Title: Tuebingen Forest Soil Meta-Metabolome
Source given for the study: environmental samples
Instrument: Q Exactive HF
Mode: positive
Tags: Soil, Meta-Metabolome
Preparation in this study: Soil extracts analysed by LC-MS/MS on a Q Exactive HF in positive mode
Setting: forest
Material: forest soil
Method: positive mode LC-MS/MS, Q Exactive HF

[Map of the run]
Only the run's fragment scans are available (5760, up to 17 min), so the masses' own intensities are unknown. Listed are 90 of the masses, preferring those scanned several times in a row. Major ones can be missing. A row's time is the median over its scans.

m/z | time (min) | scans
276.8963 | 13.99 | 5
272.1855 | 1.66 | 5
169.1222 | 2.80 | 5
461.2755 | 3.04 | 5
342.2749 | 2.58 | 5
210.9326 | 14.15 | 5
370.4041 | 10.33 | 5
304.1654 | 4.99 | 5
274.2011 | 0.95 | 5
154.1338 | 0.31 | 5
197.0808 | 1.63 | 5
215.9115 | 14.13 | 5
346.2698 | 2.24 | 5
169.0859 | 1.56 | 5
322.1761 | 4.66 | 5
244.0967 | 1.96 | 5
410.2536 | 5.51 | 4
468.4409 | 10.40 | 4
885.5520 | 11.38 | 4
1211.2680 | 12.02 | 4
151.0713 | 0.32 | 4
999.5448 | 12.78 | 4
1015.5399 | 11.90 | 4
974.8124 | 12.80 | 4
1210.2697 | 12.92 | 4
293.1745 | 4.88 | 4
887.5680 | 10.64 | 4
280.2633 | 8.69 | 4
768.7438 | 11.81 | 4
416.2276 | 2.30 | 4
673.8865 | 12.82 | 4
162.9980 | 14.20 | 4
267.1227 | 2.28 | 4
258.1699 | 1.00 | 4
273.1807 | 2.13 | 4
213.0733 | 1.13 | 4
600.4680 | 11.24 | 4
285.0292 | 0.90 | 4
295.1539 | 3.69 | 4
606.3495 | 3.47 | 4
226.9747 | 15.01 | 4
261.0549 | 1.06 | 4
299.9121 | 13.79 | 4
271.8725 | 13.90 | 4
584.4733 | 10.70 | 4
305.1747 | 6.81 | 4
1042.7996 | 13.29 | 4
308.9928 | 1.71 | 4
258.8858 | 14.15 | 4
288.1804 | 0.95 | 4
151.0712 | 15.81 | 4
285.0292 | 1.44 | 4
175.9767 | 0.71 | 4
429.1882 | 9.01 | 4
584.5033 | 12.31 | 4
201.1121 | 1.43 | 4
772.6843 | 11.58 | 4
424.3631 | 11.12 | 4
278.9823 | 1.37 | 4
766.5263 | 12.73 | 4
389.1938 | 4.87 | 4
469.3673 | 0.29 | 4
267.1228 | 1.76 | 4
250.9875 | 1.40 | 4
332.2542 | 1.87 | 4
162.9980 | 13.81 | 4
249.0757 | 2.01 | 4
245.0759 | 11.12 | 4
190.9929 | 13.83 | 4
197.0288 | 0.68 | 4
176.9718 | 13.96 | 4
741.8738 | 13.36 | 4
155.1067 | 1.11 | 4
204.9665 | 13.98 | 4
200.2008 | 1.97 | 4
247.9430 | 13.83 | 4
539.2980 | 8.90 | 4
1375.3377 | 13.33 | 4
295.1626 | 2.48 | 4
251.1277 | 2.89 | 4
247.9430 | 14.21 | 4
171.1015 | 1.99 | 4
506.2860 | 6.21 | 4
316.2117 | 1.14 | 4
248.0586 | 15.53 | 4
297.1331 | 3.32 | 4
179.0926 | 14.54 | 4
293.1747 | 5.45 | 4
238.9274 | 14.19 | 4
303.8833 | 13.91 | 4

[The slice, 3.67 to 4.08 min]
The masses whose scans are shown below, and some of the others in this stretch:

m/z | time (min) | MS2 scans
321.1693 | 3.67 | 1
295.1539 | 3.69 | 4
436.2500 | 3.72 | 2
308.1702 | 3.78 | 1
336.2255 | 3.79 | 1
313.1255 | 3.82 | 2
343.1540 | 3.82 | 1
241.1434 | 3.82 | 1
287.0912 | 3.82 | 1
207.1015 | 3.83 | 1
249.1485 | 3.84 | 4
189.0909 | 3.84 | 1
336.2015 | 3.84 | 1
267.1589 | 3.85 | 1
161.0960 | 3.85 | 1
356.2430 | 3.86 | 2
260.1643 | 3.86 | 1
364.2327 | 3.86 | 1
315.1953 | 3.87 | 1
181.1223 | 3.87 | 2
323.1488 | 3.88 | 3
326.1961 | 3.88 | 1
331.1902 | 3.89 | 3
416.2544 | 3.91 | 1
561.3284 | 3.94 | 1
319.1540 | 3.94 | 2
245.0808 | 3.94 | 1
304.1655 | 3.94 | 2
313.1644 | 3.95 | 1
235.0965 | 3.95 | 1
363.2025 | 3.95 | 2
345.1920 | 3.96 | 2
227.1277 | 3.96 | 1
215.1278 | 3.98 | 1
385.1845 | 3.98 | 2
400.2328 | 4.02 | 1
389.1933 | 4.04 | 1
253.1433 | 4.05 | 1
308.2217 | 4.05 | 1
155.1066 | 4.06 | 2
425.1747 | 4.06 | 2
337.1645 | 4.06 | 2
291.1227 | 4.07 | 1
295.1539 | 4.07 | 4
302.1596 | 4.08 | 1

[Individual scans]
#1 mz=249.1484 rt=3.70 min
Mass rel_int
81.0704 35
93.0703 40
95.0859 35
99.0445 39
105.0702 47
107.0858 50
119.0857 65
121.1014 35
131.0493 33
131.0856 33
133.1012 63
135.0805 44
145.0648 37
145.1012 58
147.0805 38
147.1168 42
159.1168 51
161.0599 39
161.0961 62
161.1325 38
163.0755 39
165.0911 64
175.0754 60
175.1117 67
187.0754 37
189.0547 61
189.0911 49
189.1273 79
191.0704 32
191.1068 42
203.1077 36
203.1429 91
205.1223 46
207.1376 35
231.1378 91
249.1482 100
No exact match. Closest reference: Walleminone, C=C1CC(O)C(O)C(C)C(=O)CC2C1CC2(C)C ([M+H-H2O]+ 235.1693), shifted by +13.9793 (+O -H2). That gives C15H21O3+. The formula is firmer than the structure.
Assigned peaks: 81.0704 C6H9+ (loss of C9H12O3); 93.0703 C7H9+ (loss of C8H12O3); 95.0859 C7H11+ (loss of C8H10O3); 105.0702 C8H9+ (loss of C7H12O3); 107.0858 C8H11+ (loss of C7H10O3); 119.0857 C9H11+ (loss of C6H10O3); 131.0493 C9H7O+ (loss of C6H14O2); 145.0648 C10H9O+ (loss of C5H12O2); 147.1168 C11H15+ (loss of C4H6O3); 161.0599 C10H9O2+ (loss of C5H12O); 161.0961 C11H13O+ (loss of C4H8O2); 161.1325 C12H17+ (loss of C3H4O3); 165.0911 C10H13O2+ (loss of C5H8O); 175.0754 C11H11O2+ (loss of C4H10O); 175.1117 C12H15O+ (loss of C3H6O2); 189.0911 C12H13O2+ (loss of C3H8O); 189.1273 C13H17O+ (loss of C2H4O2); 191.1068 C12H15O2+ (loss of C3H6O); 203.1429 C14H19O+ (loss of CH2O2); 205.1223 C13H17O2+ (loss of C2H4O); 231.1378 C15H19O2+ (loss of H2O); 249.1482 C15H21O3+ (precursor)

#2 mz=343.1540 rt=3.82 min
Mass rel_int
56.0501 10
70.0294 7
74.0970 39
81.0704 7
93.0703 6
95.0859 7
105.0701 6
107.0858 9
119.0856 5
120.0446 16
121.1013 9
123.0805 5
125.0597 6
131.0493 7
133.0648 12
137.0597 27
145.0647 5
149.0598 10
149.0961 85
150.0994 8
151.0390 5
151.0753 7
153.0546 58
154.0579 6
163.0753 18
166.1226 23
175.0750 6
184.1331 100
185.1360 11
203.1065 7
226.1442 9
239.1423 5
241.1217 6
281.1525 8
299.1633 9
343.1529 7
C20H23O5+; most likely C20H22O5 as [M+H]+. No structure assigned. Confidence 0.82.
Assigned peaks: 81.0704 C6H9+; 93.0703 C7H9+; 95.0859 C7H11+; 105.0701 C8H9+; 107.0858 C8H11+; 119.0856 C9H11+; 125.0597 C7H9O2+; 131.0493 C9H7O+; 133.0648 C9H9O+; 137.0597 C8H9O2+; 145.0647 C10H9O+ (loss of C10H14O4); 149.0598 C9H9O2+ (loss of C11H14O3); 151.0390 C8H7O3+ (loss of C12H16O2); 151.0753 C9H11O2+ (loss of C11H12O3); 153.0546 C8H9O3+ (loss of C12H14O2); 163.0753 C10H11O2+ (loss of C10H12O3); 175.0750 C11H11O2+ (loss of C9H12O3); 203.1065 C13H15O2+ (loss of C7H8O3); 343.1529 C20H23O5+ (precursor)

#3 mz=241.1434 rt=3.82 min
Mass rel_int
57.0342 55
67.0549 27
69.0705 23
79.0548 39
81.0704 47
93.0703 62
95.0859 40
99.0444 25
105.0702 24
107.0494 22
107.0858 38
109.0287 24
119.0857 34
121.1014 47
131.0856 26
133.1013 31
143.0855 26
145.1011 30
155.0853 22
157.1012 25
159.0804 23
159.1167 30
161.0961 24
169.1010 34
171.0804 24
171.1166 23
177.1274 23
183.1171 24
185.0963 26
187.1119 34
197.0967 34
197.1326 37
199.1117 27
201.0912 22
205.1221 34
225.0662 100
C13H21O4+; most likely C13H20O4 as [M+H]+. No structure assigned. Confidence 0.90.
Assigned peaks: 57.0342 C3H5O+ (loss of C10H16O3); 67.0549 C5H7+ (loss of C8H14O4); 69.0705 C5H9+ (loss of C8H12O4); 79.0548 C6H7+ (loss of C7H14O4); 81.0704 C6H9+ (loss of C7H12O4); 93.0703 C7H9+ (loss of C6H12O4); 95.0859 C7H11+ (loss of C6H10O4); 99.0444 C5H7O2+ (loss of C8H14O2); 105.0702 C8H9+ (loss of C5H12O4); 107.0494 C7H7O+ (loss of C6H14O3); 107.0858 C8H11+ (loss of C5H10O4); 109.0287 C6H5O2+ (loss of C7H16O2); 119.0857 C9H11+ (loss of C4H10O4); 143.0855 C11H11+; 155.0853 C12H11+; 157.1012 C12H13+; 159.0804 C11H11O+; 161.0961 C11H13O+; 169.1010 C13H13+; 171.0804 C12H11O+; 177.1274 C12H17O+ (loss of CH2O2 + H2O); 187.1119 C13H15O+ (loss of 3 H2O); 205.1221 C13H17O2+ (loss of 2 H2O)

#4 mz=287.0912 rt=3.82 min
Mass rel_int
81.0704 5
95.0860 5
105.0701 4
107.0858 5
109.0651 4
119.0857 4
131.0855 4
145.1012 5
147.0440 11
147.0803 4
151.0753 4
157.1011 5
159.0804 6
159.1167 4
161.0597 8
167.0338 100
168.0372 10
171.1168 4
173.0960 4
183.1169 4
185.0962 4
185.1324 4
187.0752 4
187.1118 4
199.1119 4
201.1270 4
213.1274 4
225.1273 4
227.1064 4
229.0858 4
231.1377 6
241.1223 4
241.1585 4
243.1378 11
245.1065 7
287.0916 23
Likely Sakuranetin, COc1cc(O)c2c(c1)OC(c1ccc(O)cc1)CC2=O or a close isomer (C16H14O5, [M+H]+). Confidence 0.80.
Assigned peaks: 81.0704 C6H9+; 107.0858 C8H11+ (loss of C8H4O5); 109.0651 C7H9O+ (loss of C9H6O4); 119.0857 C9H11+ (loss of C7H4O5); 147.0440 C9H7O2+ (loss of C7H8O3); 151.0753 C9H11O2+ (loss of C7H4O3); 157.1011 C12H13+ (loss of C4H2O5); 159.0804 C11H11O+ (loss of C5H4O4); 161.0597 C10H9O2+ (loss of C6H6O3); 167.0338 C8H7O4+ (loss of C8H8O); 173.0960 C12H13O+ (loss of C4H2O4); 185.0962 C13H13O+ (loss of C3H2O4); 187.0752 C12H11O2+ (loss of C4H4O3); 187.1118 C13H15O+ (loss of C3O4); 287.0916 C16H15O5+ (precursor)
Ranked candidates for C16H14O5 [M+H]+: Sakuranetin, COc1cc(O)c2c(c1)OC(c1ccc(O)cc1)CC2=O, p=29%; COc1cc(O)cc2c1C(=O)CC(c1ccc(O)cc1)O2, p=14%; Helichrysetin, COc1cc(O)cc(O)c1C(=O)C=Cc1ccc(O)cc1, p=8%; Poriol, Cc1c(O)cc2c(c1O)C(=O)CC(c1ccc(O)cc1)O2, p=6%; pisonivanone, Cc1c(O)cc(O)c2c1OC(c1ccccc1O)CC2=O, p=3%; not listed, p=40%

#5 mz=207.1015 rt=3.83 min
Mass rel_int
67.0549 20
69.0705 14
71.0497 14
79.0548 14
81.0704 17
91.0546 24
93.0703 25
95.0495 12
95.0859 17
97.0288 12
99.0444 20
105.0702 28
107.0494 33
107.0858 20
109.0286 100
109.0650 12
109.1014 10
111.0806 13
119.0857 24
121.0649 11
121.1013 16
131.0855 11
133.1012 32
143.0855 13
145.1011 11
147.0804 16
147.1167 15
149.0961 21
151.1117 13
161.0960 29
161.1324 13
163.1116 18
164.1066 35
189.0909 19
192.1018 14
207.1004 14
Ion formula C12H15O3+; adduct and structure open. Confidence 1.00.
Assigned peaks: 67.0549 C5H7+ (loss of C7H8O3); 69.0705 C5H9+ (loss of C7H6O3); 71.0497 C4H7O+ (loss of C8H8O2); 79.0548 C6H7+ (loss of C6H8O3); 81.0704 C6H9+ (loss of C6H6O3); 91.0546 C7H7+ (loss of C5H8O3); 93.0703 C7H9+ (loss of C5H6O3); 95.0495 C6H7O+ (loss of C6H8O2); 95.0859 C7H11+ (loss of C5H4O3); 97.0288 C5H5O2+ (loss of C7H10O); 99.0444 C5H7O2+ (loss of C7H8O); 105.0702 C8H9+ (loss of C4H6O3); 107.0494 C7H7O+ (loss of C5H8O2); 107.0858 C8H11+ (loss of C4H4O3); 109.0286 C6H5O2+ (loss of C6H10O); 109.0650 C7H9O+ (loss of C5H6O2); 109.1014 C8H13+ (loss of C4H2O3); 111.0806 C7H11O+ (loss of C5H4O2); 119.0857 C9H11+ (loss of C3H4O3); 121.0649 C8H9O+ (loss of C4H6O2); 143.0855 C11H11+ (loss of CH2O2 + H2O); 151.1117 C10H15O+ (loss of C2O2); 161.0960 C11H13O+ (loss of CH2O2); 163.1116 C11H15O+ (loss of CO2); 189.0909 C12H13O2+ (loss of H2O); 207.1004 C12H15O3+ (precursor)

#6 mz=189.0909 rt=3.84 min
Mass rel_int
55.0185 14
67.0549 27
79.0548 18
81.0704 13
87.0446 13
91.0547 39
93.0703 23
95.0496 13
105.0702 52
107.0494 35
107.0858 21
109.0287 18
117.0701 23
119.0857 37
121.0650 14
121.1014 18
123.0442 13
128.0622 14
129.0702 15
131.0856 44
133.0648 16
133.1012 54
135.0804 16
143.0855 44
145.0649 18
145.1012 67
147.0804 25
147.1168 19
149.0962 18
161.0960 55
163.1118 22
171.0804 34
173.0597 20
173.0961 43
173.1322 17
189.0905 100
Ion formula C12H13O2+; adduct and structure open. Confidence 1.00.
Assigned peaks: 55.0185 C3H3O+ (loss of C9H10O); 67.0549 C5H7+ (loss of C7H6O2); 79.0548 C6H7+ (loss of C6H6O2); 81.0704 C6H9+ (loss of C6H4O2); 87.0446 C4H7O2+ (loss of C8H6); 91.0547 C7H7+ (loss of C5H6O2); 93.0703 C7H9+ (loss of C5H4O2); 95.0496 C6H7O+ (loss of C6H6O); 105.0702 C8H9+ (loss of C4H4O2); 107.0494 C7H7O+ (loss of C5H6O); 107.0858 C8H11+ (loss of C4H2O2); 109.0287 C6H5O2+ (loss of C6H8); 117.0701 C9H9+ (loss of C3H4O2); 119.0857 C9H11+ (loss of C3H2O2); 121.0650 C8H9O+ (loss of C4H4O); 123.0442 C7H7O2+ (loss of C5H6); 128.0622 C10H8+•; 129.0702 C10H9+ (loss of C2H4O2); 133.0648 C9H9O+ (loss of C3H4O); 143.0855 C11H11+ (loss of CH2O2); 145.0649 C10H9O+ (loss of C2H4O); 161.0960 C11H13O+ (loss of CO); 171.0804 C12H11O+ (loss of H2O); 173.0597 C11H9O2+ (loss of CH4); 189.0905 C12H13O2+ (precursor)

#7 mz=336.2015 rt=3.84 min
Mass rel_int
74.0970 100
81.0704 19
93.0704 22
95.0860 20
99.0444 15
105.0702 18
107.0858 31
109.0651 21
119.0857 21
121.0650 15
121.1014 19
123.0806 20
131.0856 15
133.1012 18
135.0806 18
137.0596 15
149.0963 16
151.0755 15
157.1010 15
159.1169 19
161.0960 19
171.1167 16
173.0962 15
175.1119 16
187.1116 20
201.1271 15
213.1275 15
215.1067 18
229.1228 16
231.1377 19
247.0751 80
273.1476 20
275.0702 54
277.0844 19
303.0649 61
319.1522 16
By mass alone: 121.0650 C8H9O+, 119.0857 C9H11+, 109.0651 C7H9O+, 107.0858 C8H11+, 105.0702 C8H9+, 99.0444 C5H7O2+, 95.0860 C7H11+, 93.0704 C7H9+, 81.0704 C6H9+, 74.0970 C4H12N+.

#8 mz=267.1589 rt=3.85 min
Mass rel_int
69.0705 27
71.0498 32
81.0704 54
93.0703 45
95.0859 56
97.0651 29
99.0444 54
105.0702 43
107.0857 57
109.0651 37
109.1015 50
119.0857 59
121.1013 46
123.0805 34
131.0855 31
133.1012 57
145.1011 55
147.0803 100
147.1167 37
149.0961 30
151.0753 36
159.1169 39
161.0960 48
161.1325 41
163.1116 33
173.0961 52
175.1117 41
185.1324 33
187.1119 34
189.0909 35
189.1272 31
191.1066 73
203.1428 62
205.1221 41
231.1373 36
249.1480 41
C15H23O4+; most likely C15H22O4 as [M+H]+. No structure assigned. Confidence 0.83.
Assigned peaks: 69.0705 C5H9+ (loss of C10H14O4); 71.0498 C4H7O+ (loss of C11H16O3); 81.0704 C6H9+ (loss of C9H14O4); 93.0703 C7H9+ (loss of C8H14O4); 95.0859 C7H11+ (loss of C8H12O4); 97.0651 C6H9O+ (loss of C9H14O3); 99.0444 C5H7O2+ (loss of C10H16O2); 105.0702 C8H9+ (loss of C7H14O4); 107.0857 C8H11+ (loss of C7H12O4); 109.0651 C7H9O+ (loss of C8H14O3); 109.1015 C8H13+ (loss of C7H10O4); 119.0857 C9H11+ (loss of C6H12O4); 147.1167 C11H15+ (loss of C4H8O4); 151.0753 C9H11O2+ (loss of C6H12O2); 161.0960 C11H13O+ (loss of C4H10O3); 161.1325 C12H17+ (loss of C3H6O4); 163.1116 C11H15O+ (loss of C4H8O3); 173.0961 C12H13O+; 175.1117 C12H15O+ (loss of C3H8O3); 185.1324 C14H17+; 187.1119 C13H15O+; 189.0909 C12H13O2+; 189.1272 C13H17O+ (loss of C2H6O3); 191.1066 C12H15O2+ (loss of C3H8O2); 203.1428 C14H19O+ (loss of CH2O2 + H2O); 205.1221 C13H17O2+ (loss of C2H6O2)
Ranked candidates: CC1=COC2OC3(C)CCC4C(C)CCC1C24OO3 as [M+H]+, p=30%; Deoxyartemisinin, CC1CCC2C(C)C(=O)OC3OC4(C)CCC1C32O4 as [M+H]+, p=12%; Dihydroartemisinin, CC1CCC2C(C)C(O)OC3OC4(C)CCC1C32OO4 as [M+H-H2O]+, p=4%; not listed, p=54%

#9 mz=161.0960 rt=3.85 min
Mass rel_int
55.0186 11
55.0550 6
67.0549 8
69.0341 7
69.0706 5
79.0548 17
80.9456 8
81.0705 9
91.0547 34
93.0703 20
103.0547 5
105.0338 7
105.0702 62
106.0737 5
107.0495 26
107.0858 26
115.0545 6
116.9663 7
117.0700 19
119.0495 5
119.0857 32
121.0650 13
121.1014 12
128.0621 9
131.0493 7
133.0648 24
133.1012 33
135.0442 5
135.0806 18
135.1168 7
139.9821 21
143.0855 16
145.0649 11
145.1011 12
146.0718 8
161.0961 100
Ion formula C11H13O+; adduct and structure open. May be an in-source fragment. Confidence 0.92.
Assigned peaks: 55.0186 C3H3O+ (loss of C8H10); 55.0550 C4H7+ (loss of C7H6O); 67.0549 C5H7+ (loss of C6H6O); 69.0341 C4H5O+ (loss of C7H8); 69.0706 C5H9+ (loss of C6H4O); 79.0548 C6H7+ (loss of C5H6O); 81.0705 C6H9+ (loss of C5H4O); 91.0547 C7H7+ (loss of C4H6O); 93.0703 C7H9+ (loss of C4H4O); 103.0547 C8H7+ (loss of C3H6O); 105.0338 C7H5O+ (loss of C4H8); 105.0702 C8H9+ (loss of C3H4O); 107.0495 C7H7O+ (loss of C4H6); 107.0858 C8H11+ (loss of C3H2O); 115.0545 C9H7+ (loss of C2H6O); 117.0700 C9H9+ (loss of C2H4O); 119.0495 C8H7O+ (loss of C3H6); 119.0857 C9H11+ (loss of C2H2O); 121.0650 C8H9O+ (loss of C3H4); 128.0621 C10H8+•; 131.0493 C9H7O+ (loss of C2H6); 133.0648 C9H9O+ (loss of C2H4); 143.0855 C11H11+ (loss of H2O); 145.0649 C10H9O+ (loss of CH4); 161.0961 C11H13O+ (precursor)

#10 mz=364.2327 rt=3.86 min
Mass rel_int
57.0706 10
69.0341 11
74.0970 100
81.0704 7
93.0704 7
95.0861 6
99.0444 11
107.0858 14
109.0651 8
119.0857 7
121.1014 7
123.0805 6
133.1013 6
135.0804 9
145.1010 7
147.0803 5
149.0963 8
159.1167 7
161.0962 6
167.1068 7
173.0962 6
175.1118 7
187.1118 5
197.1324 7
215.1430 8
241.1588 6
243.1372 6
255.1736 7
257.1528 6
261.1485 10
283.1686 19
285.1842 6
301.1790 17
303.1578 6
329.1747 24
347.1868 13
Candidate ion formulas, none certain: C17H34NO7+ 0.61. Under C17H34NO7+: fragment formulas: 261.1485 C16H21O3+, 215.1430 C15H19O+, 197.1324 C15H17+, 187.1118 C13H15O+, 175.1118 C12H15O+, 173.0962 C12H13O+, 167.1068 C10H15O2+, 161.0962 C11H13O+, 119.0857 C9H11+, 109.0651 C7H9O+, 107.0858 C8H11+, 99.0444 C5H7O2+, 95.0861 C7H11+, 93.0704 C7H9+, 81.0704 C6H9+, 69.0341 C4H5O+, 57.0706 C4H9+.

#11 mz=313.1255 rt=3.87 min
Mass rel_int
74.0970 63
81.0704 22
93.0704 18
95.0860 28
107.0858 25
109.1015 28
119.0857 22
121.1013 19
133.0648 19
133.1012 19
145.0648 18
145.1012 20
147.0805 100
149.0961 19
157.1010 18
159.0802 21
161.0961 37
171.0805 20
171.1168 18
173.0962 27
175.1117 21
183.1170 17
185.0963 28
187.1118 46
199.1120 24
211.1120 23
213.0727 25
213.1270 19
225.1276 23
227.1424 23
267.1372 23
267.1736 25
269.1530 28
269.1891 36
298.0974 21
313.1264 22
By mass alone: 171.1168 C13H15+, 171.0805 C12H11O+, 161.0961 C11H13O+, 119.0857 C9H11+, 109.1015 C8H13+, 107.0858 C8H11+, 95.0860 C7H11+, 93.0704 C7H9+, 81.0704 C6H9+, 74.0970 C4H12N+.

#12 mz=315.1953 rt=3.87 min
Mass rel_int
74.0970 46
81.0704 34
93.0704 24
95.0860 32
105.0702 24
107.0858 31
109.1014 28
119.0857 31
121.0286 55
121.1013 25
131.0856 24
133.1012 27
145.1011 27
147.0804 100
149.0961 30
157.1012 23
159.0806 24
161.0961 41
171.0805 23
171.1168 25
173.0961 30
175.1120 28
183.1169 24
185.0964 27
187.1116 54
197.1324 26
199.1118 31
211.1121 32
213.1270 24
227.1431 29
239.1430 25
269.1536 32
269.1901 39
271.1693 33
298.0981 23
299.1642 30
Mass differences fit CH2O2 to 269.1901, C2H6O to 269.1536. By mass alone: 173.0961 C12H13O+, 171.1168 C13H15+, 161.0961 C11H13O+, 157.1012 C12H13+, 119.0857 C9H11+, 109.1014 C8H13+, 107.0858 C8H11+, 105.0702 C8H9+, 95.0860 C7H11+, 93.0704 C7H9+, 81.0704 C6H9+, 74.0970 C4H12N+.

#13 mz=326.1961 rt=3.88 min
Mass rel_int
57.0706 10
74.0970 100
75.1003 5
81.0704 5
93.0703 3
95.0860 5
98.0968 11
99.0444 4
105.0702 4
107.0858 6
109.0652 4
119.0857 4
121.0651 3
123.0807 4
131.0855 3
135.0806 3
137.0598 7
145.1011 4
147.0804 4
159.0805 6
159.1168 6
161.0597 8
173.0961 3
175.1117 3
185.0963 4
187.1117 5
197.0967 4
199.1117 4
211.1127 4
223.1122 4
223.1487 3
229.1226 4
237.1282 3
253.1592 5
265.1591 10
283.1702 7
Tentative composition C17H28NO5+. Confidence 0.81.
Assigned peaks: 57.0706 C4H9+; 81.0704 C6H9+; 95.0860 C7H11+; 107.0858 C8H11+; 109.0652 C7H9O+; 119.0857 C9H11+; 137.0598 C8H9O2+ (loss of C9H19NO3); 159.0805 C11H11O+; 161.0597 C10H9O2+; 223.1122 C16H15O+

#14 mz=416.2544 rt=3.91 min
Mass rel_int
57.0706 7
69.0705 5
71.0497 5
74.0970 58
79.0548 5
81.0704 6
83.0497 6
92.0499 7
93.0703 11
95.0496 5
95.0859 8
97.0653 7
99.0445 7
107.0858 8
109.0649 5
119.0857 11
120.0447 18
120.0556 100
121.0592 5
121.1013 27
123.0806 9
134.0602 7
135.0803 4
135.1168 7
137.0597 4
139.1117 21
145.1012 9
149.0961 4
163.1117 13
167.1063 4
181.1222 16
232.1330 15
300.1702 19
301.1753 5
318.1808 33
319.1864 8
Tentative composition C23H34N3O4+. Confidence 0.56.
Assigned peaks: 57.0706 C4H9+; 69.0705 C5H9+; 71.0497 C4H7O+; 74.0970 C4H12N+; 79.0548 C6H7+; 81.0704 C6H9+; 83.0497 C5H7O+; 92.0499 C6H6N+; 93.0703 C7H9+; 95.0496 C6H7O+; 95.0859 C7H11+; 97.0653 C6H9O+; 99.0445 C5H7O2+; 107.0858 C8H11+; 109.0649 C7H9O+; 119.0857 C9H11+; 120.0447 C7H6NO+; 120.0556 C6H6N3+; 134.0602 C8H8NO+; 135.1168 C10H15+; 137.0597 C8H9O2+; 139.1117 C9H15O+; 163.1117 C11H15O+; 167.1063 C10H15O2+; 181.1222 C11H17O2+; 232.1330 C14H18NO2+ (loss of C9H16N2O2)

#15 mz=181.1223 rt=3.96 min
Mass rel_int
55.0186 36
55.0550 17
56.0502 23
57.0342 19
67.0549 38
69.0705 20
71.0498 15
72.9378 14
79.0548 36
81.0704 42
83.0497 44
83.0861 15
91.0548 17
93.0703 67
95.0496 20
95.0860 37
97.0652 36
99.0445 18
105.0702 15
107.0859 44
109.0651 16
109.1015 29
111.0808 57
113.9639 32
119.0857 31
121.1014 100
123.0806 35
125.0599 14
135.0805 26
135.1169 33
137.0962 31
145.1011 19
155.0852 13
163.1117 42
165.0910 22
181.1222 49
Ion formula C11H17O2+; adduct and structure open. Confidence 1.00.
Assigned peaks: 55.0186 C3H3O+ (loss of C8H14O); 55.0550 C4H7+ (loss of C7H10O2); 57.0342 C3H5O+ (loss of C8H12O); 67.0549 C5H7+ (loss of C6H10O2); 69.0705 C5H9+ (loss of C6H8O2); 71.0498 C4H7O+ (loss of C7H10O); 79.0548 C6H7+ (loss of C5H10O2); 81.0704 C6H9+ (loss of C5H8O2); 83.0497 C5H7O+ (loss of C6H10O); 83.0861 C6H11+ (loss of C5H6O2); 91.0548 C7H7+ (loss of C4H10O2); 93.0703 C7H9+ (loss of C4H8O2); 95.0496 C6H7O+ (loss of C5H10O); 95.0860 C7H11+ (loss of C4H6O2); 97.0652 C6H9O+ (loss of C5H8O); 99.0445 C5H7O2+ (loss of C6H10); 105.0702 C8H9+ (loss of C3H8O2); 107.0859 C8H11+ (loss of C3H6O2); 109.0651 C7H9O+ (loss of C4H8O); 109.1015 C8H13+ (loss of C3H4O2); 111.0808 C7H11O+ (loss of C4H6O); 119.0857 C9H11+ (loss of C2H6O2); 125.0599 C7H9O2+ (loss of C4H8); 135.1169 C10H15+ (loss of CH2O2); 137.0962 C9H13O+ (loss of C2H4O); 163.1117 C11H15O+ (loss of H2O); 165.0910 C10H13O2+ (loss of CH4); 181.1222 C11H17O2+ (precursor)

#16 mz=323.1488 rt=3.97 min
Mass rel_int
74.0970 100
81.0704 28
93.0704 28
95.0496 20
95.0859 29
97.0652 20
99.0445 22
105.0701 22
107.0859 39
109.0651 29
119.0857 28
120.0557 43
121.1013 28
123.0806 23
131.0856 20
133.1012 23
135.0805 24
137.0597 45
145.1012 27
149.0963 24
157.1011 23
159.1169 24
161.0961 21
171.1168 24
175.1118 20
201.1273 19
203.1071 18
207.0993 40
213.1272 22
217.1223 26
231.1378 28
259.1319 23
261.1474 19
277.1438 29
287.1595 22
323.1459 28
C17H23O6+; most likely C17H22O6 as [M+H]+. No structure assigned. Confidence 0.84.
Assigned peaks: 81.0704 C6H9+; 93.0704 C7H9+; 95.0496 C6H7O+; 95.0859 C7H11+; 97.0652 C6H9O+; 99.0445 C5H7O2+; 105.0701 C8H9+; 107.0859 C8H11+; 109.0651 C7H9O+; 119.0857 C9H11+; 137.0597 C8H9O2+ (loss of C9H14O4); 157.1011 C12H13+ (loss of C5H10O6); 161.0961 C11H13O+ (loss of C6H10O5); 171.1168 C13H15+ (loss of C4H8O6); 175.1118 C12H15O+ (loss of C5H8O5); 201.1273 C14H17O+ (loss of C3H6O5); 203.1071 C13H15O2+ (loss of C4H8O4); 213.1272 C15H17O+ (loss of C2H6O5); 217.1223 C14H17O2+ (loss of C3H6O4); 231.1378 C15H19O2+ (loss of C2H4O4); 277.1438 C16H21O4+ (loss of CH2O2); 323.1459 C17H23O6+ (precursor)
Ranked candidates for C17H22O6 [M+H]+: CC(C)(C)C12CC3OC(=O)C4(CCCC34C13COC(=O)C3O)O2, p=7%; CC1CCC23C4C(=O)OC2(OC2OC(=O)C4C2(C)C3(C)C)C1O, p=3%; not listed, p=90%

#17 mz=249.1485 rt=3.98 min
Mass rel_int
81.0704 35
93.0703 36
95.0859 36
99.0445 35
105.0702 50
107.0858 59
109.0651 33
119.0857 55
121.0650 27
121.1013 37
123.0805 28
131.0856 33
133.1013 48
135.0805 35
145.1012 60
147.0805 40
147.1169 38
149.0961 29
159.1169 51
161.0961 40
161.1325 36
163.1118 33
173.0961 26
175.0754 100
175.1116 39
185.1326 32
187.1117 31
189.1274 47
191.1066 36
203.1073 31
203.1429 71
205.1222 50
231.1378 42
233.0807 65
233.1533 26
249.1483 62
[M+H]+ of C15H20O3; a weak lead is Eremofortin B, CC(C)=C1CC2(C)C(=CC1=O)C1OC1C(O)C2C or something close to it. The candidate was generated in silico. Confidence 0.83.
Assigned peaks: 81.0704 C6H9+ (loss of C9H12O3); 93.0703 C7H9+ (loss of C8H12O3); 95.0859 C7H11+ (loss of C8H10O3); 99.0445 C5H7O2+ (loss of C10H14O); 105.0702 C8H9+ (loss of C7H12O3); 107.0858 C8H11+ (loss of C7H10O3); 109.0651 C7H9O+ (loss of C8H12O2); 119.0857 C9H11+ (loss of C6H10O3); 121.0650 C8H9O+ (loss of C7H12O2); 147.1169 C11H15+ (loss of C4H6O3); 161.0961 C11H13O+ (loss of C4H8O2); 161.1325 C12H17+ (loss of C3H4O3); 163.1118 C11H15O+ (loss of C4H6O2); 173.0961 C12H13O+ (loss of C3H8O2); 175.0754 C11H11O2+ (loss of C4H10O); 175.1116 C12H15O+ (loss of C3H6O2); 185.1326 C14H17+ (loss of CH2O2 + H2O); 187.1117 C13H15O+ (loss of C2H6O2); 189.1274 C13H17O+ (loss of C2H4O2); 191.1066 C12H15O2+ (loss of C3H6O); 203.1073 C13H15O2+ (loss of C2H6O); 203.1429 C14H19O+ (loss of CH2O2); 205.1222 C13H17O2+ (loss of C2H4O); 231.1378 C15H19O2+ (loss of H2O); 249.1483 C15H21O3+ (precursor)

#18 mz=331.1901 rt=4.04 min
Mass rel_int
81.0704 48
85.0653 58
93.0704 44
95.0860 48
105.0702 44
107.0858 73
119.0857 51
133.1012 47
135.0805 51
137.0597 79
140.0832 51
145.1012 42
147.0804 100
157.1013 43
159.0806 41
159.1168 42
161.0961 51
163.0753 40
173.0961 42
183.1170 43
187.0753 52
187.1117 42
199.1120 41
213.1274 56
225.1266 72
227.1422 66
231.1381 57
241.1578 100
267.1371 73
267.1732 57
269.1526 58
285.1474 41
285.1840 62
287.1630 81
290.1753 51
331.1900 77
C20H27O4+; most likely C20H26O4 as [M+H]+. No structure assigned. Confidence 0.71.
Assigned peaks: 81.0704 C6H9+; 85.0653 C5H9O+; 93.0704 C7H9+; 95.0860 C7H11+; 105.0702 C8H9+; 107.0858 C8H11+; 119.0857 C9H11+; 137.0597 C8H9O2+ (loss of C12H18O2); 157.1013 C12H13+ (loss of C8H14O4); 159.0806 C11H11O+ (loss of C9H16O3); 161.0961 C11H13O+ (loss of C9H14O3); 163.0753 C10H11O2+ (loss of C10H16O2); 173.0961 C12H13O+ (loss of C8H14O3); 183.1170 C14H15+ (loss of C6H12O4); 187.0753 C12H11O2+ (loss of C8H16O2); 187.1117 C13H15O+ (loss of C7H12O3); 199.1120 C14H15O+ (loss of C6H12O3); 213.1274 C15H17O+ (loss of C5H10O3); 231.1381 C15H19O2+ (loss of C5H8O2); 331.1900 C20H27O4+ (precursor)

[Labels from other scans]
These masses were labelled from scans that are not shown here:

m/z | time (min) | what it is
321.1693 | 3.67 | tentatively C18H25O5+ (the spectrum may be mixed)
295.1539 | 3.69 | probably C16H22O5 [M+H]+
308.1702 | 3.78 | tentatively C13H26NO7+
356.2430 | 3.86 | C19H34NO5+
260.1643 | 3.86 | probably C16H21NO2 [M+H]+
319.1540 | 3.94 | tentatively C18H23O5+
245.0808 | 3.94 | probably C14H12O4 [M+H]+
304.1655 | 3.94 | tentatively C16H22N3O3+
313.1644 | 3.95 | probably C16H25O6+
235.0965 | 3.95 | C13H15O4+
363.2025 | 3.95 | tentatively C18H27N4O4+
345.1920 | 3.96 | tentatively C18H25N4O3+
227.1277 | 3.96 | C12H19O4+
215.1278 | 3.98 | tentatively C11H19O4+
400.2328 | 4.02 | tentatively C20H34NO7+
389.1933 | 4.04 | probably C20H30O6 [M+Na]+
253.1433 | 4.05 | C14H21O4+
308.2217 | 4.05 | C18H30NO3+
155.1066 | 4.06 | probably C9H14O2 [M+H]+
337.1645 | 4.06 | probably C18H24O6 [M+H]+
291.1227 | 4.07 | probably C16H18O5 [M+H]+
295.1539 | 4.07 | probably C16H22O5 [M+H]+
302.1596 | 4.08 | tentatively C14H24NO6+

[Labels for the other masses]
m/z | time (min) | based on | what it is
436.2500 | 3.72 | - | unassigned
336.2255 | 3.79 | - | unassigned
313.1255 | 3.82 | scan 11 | unassigned
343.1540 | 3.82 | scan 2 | probably C20H22O5 [M+H]+
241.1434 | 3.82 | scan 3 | probably C13H20O4 [M+H]+
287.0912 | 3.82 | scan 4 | likely Sakuranetin or an isomer, C16H14O5 [M+H]+
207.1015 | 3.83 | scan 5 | C12H15O3+
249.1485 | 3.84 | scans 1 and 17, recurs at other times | tentatively Eremofortin B or an isomer, C15H20O3 [M+H]+ (perhaps background, or a peak's tail)
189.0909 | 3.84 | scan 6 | C12H13O2+
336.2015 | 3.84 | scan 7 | unassigned
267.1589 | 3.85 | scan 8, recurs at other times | probably C15H22O4 [M+H]+ (perhaps background, or a peak's tail)
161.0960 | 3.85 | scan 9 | probably C11H13O+
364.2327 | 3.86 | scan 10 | unassigned
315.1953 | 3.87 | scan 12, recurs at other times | unassigned (perhaps background, or a peak's tail)
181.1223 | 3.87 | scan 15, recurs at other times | C11H17O2+ (perhaps background, or a peak's tail)
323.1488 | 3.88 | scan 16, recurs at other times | probably C17H22O6 [M+H]+ (perhaps background, or a peak's tail)
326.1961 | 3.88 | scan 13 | tentatively C17H28NO5+
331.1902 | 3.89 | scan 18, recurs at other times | probably C20H26O4 [M+H]+ (perhaps background, or a peak's tail)
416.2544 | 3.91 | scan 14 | tentatively C23H34N3O4+
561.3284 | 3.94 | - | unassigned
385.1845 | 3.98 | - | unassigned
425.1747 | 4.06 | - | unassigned